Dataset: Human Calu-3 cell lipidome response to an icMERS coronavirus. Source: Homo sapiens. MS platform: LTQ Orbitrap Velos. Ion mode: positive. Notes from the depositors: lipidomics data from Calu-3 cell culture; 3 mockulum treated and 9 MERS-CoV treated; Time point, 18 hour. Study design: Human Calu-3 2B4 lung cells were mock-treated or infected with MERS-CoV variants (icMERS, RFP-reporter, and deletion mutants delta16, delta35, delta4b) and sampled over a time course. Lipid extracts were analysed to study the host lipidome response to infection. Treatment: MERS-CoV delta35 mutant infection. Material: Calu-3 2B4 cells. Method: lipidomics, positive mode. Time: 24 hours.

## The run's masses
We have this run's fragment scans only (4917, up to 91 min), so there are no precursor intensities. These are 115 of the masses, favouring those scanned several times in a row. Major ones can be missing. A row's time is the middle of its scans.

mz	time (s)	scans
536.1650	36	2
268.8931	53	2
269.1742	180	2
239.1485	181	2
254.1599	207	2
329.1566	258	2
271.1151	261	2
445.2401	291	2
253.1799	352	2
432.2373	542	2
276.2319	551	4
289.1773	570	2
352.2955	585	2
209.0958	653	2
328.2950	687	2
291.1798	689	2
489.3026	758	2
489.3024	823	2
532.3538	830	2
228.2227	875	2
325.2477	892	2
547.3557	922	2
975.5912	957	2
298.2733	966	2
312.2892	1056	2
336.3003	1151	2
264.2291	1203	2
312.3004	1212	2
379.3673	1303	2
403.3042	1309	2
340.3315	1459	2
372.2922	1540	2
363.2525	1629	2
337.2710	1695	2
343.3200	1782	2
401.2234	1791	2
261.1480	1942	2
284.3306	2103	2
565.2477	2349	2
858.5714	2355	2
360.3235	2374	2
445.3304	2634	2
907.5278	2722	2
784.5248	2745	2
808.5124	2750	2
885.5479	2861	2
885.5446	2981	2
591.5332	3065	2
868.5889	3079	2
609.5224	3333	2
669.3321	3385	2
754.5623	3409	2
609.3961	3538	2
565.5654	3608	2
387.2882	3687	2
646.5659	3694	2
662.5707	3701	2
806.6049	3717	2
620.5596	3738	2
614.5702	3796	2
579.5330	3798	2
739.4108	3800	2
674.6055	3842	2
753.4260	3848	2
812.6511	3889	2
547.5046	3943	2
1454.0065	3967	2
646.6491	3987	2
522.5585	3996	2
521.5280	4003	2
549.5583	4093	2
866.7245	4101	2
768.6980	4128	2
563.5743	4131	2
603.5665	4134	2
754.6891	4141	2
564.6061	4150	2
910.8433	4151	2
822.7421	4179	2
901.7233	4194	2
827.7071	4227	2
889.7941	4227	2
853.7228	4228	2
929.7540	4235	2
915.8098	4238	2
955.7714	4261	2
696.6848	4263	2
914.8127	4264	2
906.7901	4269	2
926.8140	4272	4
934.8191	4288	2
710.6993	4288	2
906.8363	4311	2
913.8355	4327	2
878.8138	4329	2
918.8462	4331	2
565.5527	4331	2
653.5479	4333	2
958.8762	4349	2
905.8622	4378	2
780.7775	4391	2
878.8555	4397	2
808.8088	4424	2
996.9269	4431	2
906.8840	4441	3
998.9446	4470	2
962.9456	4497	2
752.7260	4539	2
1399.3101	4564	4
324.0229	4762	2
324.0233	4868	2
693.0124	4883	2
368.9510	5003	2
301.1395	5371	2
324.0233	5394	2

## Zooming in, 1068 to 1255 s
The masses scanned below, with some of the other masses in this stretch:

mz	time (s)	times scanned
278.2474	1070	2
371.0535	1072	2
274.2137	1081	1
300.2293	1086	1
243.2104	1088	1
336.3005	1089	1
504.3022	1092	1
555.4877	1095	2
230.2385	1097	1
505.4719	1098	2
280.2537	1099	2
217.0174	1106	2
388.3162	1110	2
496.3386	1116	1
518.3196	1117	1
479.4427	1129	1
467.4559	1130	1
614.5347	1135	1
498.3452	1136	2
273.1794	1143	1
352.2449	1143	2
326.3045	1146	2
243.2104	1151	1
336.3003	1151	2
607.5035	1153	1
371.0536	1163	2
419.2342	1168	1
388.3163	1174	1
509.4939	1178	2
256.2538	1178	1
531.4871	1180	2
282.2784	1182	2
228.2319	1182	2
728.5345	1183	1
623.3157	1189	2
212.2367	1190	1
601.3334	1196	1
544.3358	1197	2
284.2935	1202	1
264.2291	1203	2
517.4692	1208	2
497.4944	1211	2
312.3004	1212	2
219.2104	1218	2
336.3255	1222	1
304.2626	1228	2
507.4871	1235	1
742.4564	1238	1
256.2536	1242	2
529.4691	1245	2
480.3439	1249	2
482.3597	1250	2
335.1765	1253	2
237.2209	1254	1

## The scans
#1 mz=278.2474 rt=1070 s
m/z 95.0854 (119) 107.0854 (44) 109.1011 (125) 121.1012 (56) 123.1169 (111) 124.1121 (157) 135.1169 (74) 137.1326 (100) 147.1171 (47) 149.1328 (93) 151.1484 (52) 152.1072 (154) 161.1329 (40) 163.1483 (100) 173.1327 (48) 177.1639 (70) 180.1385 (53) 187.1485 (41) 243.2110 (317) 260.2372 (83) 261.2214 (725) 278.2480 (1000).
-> Tentatively the lipid FA 18:3 amide (C18H31NO, [M+H]+). Confidence 0.56.
Peak assignments:
- 278.2480 precursor
- 261.2214 C18H29O+ (loss of NH3)
- 260.2372 C18H30N+ (loss of H2O)
- 243.2110 C18H27+ (loss of H2O + NH3)
- 180.1385 C11H18NO+ (loss of C7H14)
- 177.1639 C13H21+ (loss of C5H11NO)
- 163.1483 C12H19+ (loss of C6H13NO)
- 161.1329 C12H17+ (loss of C6H15NO)
- 152.1072 C9H14NO+ (loss of C9H18)
- 151.1484 C11H19+ (loss of C7H13NO)
- 149.1328 C11H17+ (loss of C7H15NO)
- 147.1171 C11H15+ (loss of C7H17NO)
- 137.1326 C10H17+ (loss of C8H15NO)
- 135.1169 C10H15+ (loss of C8H17NO)
- 124.1121 C8H14N+ (loss of C10H18O)
- 123.1169 C9H15+ (loss of C9H17NO)
- 121.1012 C9H13+ (loss of C9H19NO)
- 109.1011 C8H13+ (loss of C10H19NO)
- 107.0854 C8H11+ (loss of C10H21NO)
- 95.0854 C7H11+ (loss of C11H21NO)

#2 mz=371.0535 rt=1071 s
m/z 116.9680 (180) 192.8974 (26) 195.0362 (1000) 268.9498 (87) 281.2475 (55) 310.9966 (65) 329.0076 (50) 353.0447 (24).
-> Likely metal adduct ion. Confidence 0.78.

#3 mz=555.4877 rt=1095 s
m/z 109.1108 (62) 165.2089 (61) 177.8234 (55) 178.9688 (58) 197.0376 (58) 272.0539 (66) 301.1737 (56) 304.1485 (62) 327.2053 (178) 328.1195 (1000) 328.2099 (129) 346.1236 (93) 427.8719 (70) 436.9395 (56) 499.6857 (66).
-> Tentative composition C36H63N2O2+. Another ion of the same compound would help confirm this. Some main peaks are unassigned, so the spectrum may be mixed.

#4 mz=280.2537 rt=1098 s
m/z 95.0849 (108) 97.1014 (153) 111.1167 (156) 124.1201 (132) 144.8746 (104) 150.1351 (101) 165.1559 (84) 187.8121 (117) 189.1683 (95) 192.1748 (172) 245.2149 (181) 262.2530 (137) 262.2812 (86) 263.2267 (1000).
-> No confident formula. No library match.

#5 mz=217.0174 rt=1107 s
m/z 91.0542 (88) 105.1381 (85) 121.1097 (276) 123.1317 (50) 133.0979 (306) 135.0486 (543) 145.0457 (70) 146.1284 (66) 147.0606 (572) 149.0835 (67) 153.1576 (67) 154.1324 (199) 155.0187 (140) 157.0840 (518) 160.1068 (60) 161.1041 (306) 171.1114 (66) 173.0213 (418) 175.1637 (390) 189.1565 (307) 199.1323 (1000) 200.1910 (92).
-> Low-mass fragments fit 91.0542 C7H7+. No confident formula. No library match.

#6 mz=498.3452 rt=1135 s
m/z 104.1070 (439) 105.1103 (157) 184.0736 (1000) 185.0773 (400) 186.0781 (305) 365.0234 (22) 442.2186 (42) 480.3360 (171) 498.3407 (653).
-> The ion is C24H51NO7P+. The selected precursor is its M+2 isotope peak. Confidence 0.91.

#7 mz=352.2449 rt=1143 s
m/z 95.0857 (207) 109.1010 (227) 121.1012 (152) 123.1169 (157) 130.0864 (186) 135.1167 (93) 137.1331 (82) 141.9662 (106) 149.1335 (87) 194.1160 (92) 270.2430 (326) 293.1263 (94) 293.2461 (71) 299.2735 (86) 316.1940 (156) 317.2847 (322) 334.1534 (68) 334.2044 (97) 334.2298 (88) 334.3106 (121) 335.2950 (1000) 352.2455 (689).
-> Low-mass fragments fit 137.1331 C10H17+, 135.1167 C10H15+, 130.0864 C6H12NO2+, 123.1169 C9H15+, 121.1012 C9H13+, 109.1010 C8H13+, 95.0857 C7H11+. No confident formula. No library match.

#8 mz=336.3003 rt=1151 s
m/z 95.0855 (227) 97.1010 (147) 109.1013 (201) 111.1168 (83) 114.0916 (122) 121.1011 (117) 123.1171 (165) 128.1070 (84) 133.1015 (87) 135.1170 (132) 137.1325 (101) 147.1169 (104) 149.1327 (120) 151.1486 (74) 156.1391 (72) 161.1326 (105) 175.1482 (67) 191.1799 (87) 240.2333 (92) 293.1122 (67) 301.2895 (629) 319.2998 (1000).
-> Ion C20H38N3O+, likely [M+H]+ of C20H37N3O; structure open. This scan alone may not settle the call. Confidence 0.72.
Peak assignments:
- 319.2998 C20H37N3+•
- 240.2333 C15H30NO+ (loss of C5H8N2)
- 191.1799 C14H23+ (loss of C6H15N3O)
- 175.1482 C13H19+ (loss of C7H19N3O)
- 161.1326 C12H17+ (loss of C8H21N3O)
- 156.1391 C9H18NO+ (loss of C11H20N2)
- 151.1486 C11H19+ (loss of C9H19N3O)
- 149.1327 C11H17+ (loss of C9H21N3O)
- 147.1169 C11H15+ (loss of C9H23N3O)
- 137.1325 C10H17+ (loss of C10H21N3O)
- 135.1170 C10H15+
- 133.1015 C10H13+
- 128.1070 C7H14NO+
- 123.1171 C9H15+
- 121.1011 C9H13+
- 114.0916 C6H12NO+
- 111.1168 C8H15+
- 109.1013 C8H13+
- 97.1010 C7H13+
- 95.0855 C7H11+

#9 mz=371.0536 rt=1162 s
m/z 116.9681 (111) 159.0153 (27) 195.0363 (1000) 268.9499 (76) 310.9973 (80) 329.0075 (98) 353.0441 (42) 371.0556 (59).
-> Likely metal adduct ion. Confidence 0.78.

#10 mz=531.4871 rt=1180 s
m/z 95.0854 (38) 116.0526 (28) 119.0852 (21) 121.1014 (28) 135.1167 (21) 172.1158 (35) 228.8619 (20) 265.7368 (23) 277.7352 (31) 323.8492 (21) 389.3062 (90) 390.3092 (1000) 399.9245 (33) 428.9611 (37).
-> Tentative composition C34H63N2O2+. This scan alone may not settle the call. Some main peaks are unassigned, so the spectrum may be mixed.

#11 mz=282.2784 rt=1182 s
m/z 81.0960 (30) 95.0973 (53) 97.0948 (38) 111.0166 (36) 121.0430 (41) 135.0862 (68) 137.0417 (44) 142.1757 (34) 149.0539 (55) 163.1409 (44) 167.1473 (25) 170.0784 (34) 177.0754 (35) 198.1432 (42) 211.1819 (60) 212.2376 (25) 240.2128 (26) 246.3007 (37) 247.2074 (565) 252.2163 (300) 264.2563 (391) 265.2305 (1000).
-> Tentative composition C18H36NO+. Some main peaks are unassigned, so the spectrum may be mixed.

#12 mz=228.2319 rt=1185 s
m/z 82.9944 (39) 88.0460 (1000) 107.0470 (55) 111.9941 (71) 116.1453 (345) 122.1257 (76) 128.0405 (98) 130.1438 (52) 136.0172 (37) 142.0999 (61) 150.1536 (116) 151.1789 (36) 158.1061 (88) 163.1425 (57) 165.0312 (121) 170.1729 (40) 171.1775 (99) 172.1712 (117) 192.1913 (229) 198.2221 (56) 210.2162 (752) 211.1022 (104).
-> Tentative composition C14H30NO+. This scan alone may not settle the call. Some main peaks are unassigned, so the spectrum may be mixed.

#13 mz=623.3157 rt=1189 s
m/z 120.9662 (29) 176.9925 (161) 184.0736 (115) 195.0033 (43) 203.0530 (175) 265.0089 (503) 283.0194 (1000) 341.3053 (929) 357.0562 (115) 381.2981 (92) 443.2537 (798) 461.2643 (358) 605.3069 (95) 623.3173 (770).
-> Likely the lipid LPI 18:0 (C27H53O12P, [M+Na]+). Confidence 0.74.
Peak assignments:
- 623.3173 precursor
- 605.3069 C27H51NaO11P+ (loss of H2O)
- 461.2643 C21H43NaO7P+ (loss of C6H10O5)
- 443.2537 C21H41NaO6P+ (loss of C6H12O6)
- 381.2981 C21H42NaO4+
- 357.0562 C9H19NaO11P+
- 341.3053 C21H41O3+
- 283.0194 C6H13NaO9P+
- 265.0089 C6H11NaO8P+
- 203.0530 C6H12NaO6+
- 195.0033 C3H9NaO6P+
- 176.9925 C3H7NaO5P+

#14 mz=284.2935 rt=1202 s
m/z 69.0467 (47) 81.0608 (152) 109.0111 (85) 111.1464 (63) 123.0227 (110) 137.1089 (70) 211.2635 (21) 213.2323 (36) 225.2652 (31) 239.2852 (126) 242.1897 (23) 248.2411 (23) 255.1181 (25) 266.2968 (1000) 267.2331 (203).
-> Tentative composition C18H38NO+. Some main peaks are unassigned, so the spectrum may be mixed.

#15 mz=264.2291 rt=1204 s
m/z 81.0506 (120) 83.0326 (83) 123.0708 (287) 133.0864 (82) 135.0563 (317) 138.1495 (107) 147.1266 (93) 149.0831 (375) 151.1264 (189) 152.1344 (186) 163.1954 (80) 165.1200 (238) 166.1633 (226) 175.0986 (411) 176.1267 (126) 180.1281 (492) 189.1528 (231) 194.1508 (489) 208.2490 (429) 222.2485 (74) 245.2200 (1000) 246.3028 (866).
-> Tentative composition C15H31NNaO+. Another ion of the same compound would help confirm this. Some main peaks are unassigned, so the spectrum may be mixed.

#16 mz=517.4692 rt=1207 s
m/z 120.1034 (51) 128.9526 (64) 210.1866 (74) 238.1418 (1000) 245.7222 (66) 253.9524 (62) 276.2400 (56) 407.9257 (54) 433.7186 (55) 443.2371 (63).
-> Tentative composition C31H62N2NaO2+. Another ion of the same compound would help confirm this.

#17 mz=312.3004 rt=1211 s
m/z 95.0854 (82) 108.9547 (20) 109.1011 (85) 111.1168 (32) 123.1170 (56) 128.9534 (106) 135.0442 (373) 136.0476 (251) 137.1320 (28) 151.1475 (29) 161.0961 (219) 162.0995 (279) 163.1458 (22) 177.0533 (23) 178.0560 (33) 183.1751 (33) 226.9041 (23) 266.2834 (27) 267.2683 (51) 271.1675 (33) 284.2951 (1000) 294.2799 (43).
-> Low-mass fragments fit 123.1170 C9H15+, 109.1011 C8H13+, 95.0854 C7H11+. No confident formula. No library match.

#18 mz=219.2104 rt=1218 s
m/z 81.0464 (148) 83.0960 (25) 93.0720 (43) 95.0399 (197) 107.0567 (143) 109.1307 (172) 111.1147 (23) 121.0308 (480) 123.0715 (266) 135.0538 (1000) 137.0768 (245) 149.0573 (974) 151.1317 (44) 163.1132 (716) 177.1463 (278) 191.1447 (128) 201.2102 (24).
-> The ion is C16H27+. This scan alone may not settle the call. Some main peaks are unassigned, so the spectrum may be mixed.

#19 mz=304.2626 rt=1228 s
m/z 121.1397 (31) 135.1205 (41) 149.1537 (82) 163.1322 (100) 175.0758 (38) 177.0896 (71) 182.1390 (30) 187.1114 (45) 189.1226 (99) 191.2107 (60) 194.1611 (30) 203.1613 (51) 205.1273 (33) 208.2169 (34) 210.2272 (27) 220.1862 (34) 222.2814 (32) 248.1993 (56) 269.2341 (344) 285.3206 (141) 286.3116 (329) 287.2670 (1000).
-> Tentative composition C20H34NO+. Some main peaks are unassigned, so the spectrum may be mixed.

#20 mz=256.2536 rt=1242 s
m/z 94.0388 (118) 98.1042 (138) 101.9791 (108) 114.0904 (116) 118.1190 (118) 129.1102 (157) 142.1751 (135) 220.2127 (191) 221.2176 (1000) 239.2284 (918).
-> Mass differences fit NH3 to 239.2284, H2O + NH3 to 221.2176. No confident formula. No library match.

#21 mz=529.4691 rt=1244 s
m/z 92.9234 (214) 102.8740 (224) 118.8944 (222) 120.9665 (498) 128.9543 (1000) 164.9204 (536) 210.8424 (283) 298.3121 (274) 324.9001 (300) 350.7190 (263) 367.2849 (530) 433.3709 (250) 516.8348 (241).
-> Tentative composition C32H62N2NaO2+. Another ion of the same compound would help confirm this.

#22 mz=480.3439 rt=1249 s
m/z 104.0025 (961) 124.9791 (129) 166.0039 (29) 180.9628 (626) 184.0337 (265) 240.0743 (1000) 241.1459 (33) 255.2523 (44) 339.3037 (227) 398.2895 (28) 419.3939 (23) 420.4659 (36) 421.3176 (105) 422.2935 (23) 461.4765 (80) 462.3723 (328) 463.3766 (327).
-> Tentative composition C24H51NO6P+.

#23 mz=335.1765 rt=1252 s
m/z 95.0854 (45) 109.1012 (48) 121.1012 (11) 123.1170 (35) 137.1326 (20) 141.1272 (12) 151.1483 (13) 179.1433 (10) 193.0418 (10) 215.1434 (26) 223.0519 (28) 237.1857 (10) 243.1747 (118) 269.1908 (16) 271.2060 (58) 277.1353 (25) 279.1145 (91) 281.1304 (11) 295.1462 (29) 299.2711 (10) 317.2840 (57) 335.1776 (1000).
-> Mass differences fit C4H8 to 279.1145. Low-mass fragments fit 151.1483 C11H19+, 137.1326 C10H17+, 123.1170 C9H15+, 121.1012 C9H13+, 109.1012 C8H13+, 95.0854 C7H11+. Tentative formulas, best first: C20H28ClO2+, score 0.30. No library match.

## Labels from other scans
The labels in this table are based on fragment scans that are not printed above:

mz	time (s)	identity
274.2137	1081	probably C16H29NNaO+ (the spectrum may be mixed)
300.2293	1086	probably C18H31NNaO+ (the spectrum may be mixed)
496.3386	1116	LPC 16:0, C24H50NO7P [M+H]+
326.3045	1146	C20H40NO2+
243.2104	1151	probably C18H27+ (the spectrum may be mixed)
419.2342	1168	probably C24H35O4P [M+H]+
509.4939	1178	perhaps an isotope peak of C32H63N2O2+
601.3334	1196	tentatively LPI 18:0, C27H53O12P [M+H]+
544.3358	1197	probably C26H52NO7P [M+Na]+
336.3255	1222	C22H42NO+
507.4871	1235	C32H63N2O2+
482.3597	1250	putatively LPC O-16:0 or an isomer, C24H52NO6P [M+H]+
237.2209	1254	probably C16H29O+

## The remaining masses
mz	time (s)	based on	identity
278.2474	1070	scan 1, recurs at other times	tentatively FA 18:3 amide, C18H31NO [M+H]+ (perhaps background, or a peak's tail)
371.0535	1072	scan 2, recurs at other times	probably a metal adduct ion (perhaps background, or a peak's tail)
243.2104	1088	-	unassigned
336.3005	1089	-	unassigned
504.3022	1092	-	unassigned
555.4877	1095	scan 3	tentatively C36H63N2O2+ (the spectrum may be mixed)
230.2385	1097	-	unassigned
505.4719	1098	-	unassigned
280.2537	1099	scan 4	unassigned
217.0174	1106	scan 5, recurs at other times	unassigned (perhaps background, or a peak's tail)
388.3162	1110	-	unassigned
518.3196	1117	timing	probably [M+Na]+ of the molecule that gives 496.3386 (LPC 16:0)
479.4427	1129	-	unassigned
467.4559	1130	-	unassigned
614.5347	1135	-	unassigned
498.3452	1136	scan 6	perhaps an isotope peak of C24H51NO7P+
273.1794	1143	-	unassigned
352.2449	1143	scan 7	unassigned
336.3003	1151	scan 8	probably C20H37N3O [M+H]+
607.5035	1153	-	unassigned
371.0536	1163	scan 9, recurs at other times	probably a metal adduct ion (perhaps background, or a peak's tail)
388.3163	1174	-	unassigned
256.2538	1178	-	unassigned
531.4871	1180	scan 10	tentatively C34H63N2O2+ (the spectrum may be mixed)
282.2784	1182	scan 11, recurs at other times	tentatively C18H36NO+ (the spectrum may be mixed) (perhaps background, or a peak's tail)
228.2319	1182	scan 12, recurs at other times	tentatively C14H30NO+ (the spectrum may be mixed) (perhaps background, or a peak's tail)
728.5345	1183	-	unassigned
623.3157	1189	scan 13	likely LPI 18:0, C27H53O12P [M+Na]+
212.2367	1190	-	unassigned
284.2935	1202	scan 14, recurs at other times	tentatively C18H38NO+ (the spectrum may be mixed) (perhaps background, or a peak's tail)
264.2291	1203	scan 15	tentatively C15H31NNaO+ (the spectrum may be mixed)
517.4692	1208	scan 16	tentatively C31H62N2NaO2+
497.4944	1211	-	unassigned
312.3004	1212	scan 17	unassigned
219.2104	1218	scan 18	probably C16H27+ (the spectrum may be mixed)
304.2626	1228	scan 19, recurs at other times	tentatively C20H34NO+ (the spectrum may be mixed) (perhaps background, or a peak's tail)
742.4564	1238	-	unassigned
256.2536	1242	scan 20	unassigned
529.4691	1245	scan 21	tentatively C32H62N2NaO2+
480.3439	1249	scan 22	tentatively C24H51NO6P+
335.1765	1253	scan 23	unassigned

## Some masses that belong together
- At 1116 s, 2 masses probably come from one molecule, LPC 16:0 (C24H50NO7P): 496.3386 [M+H]+ and 518.3196 [M+Na]+.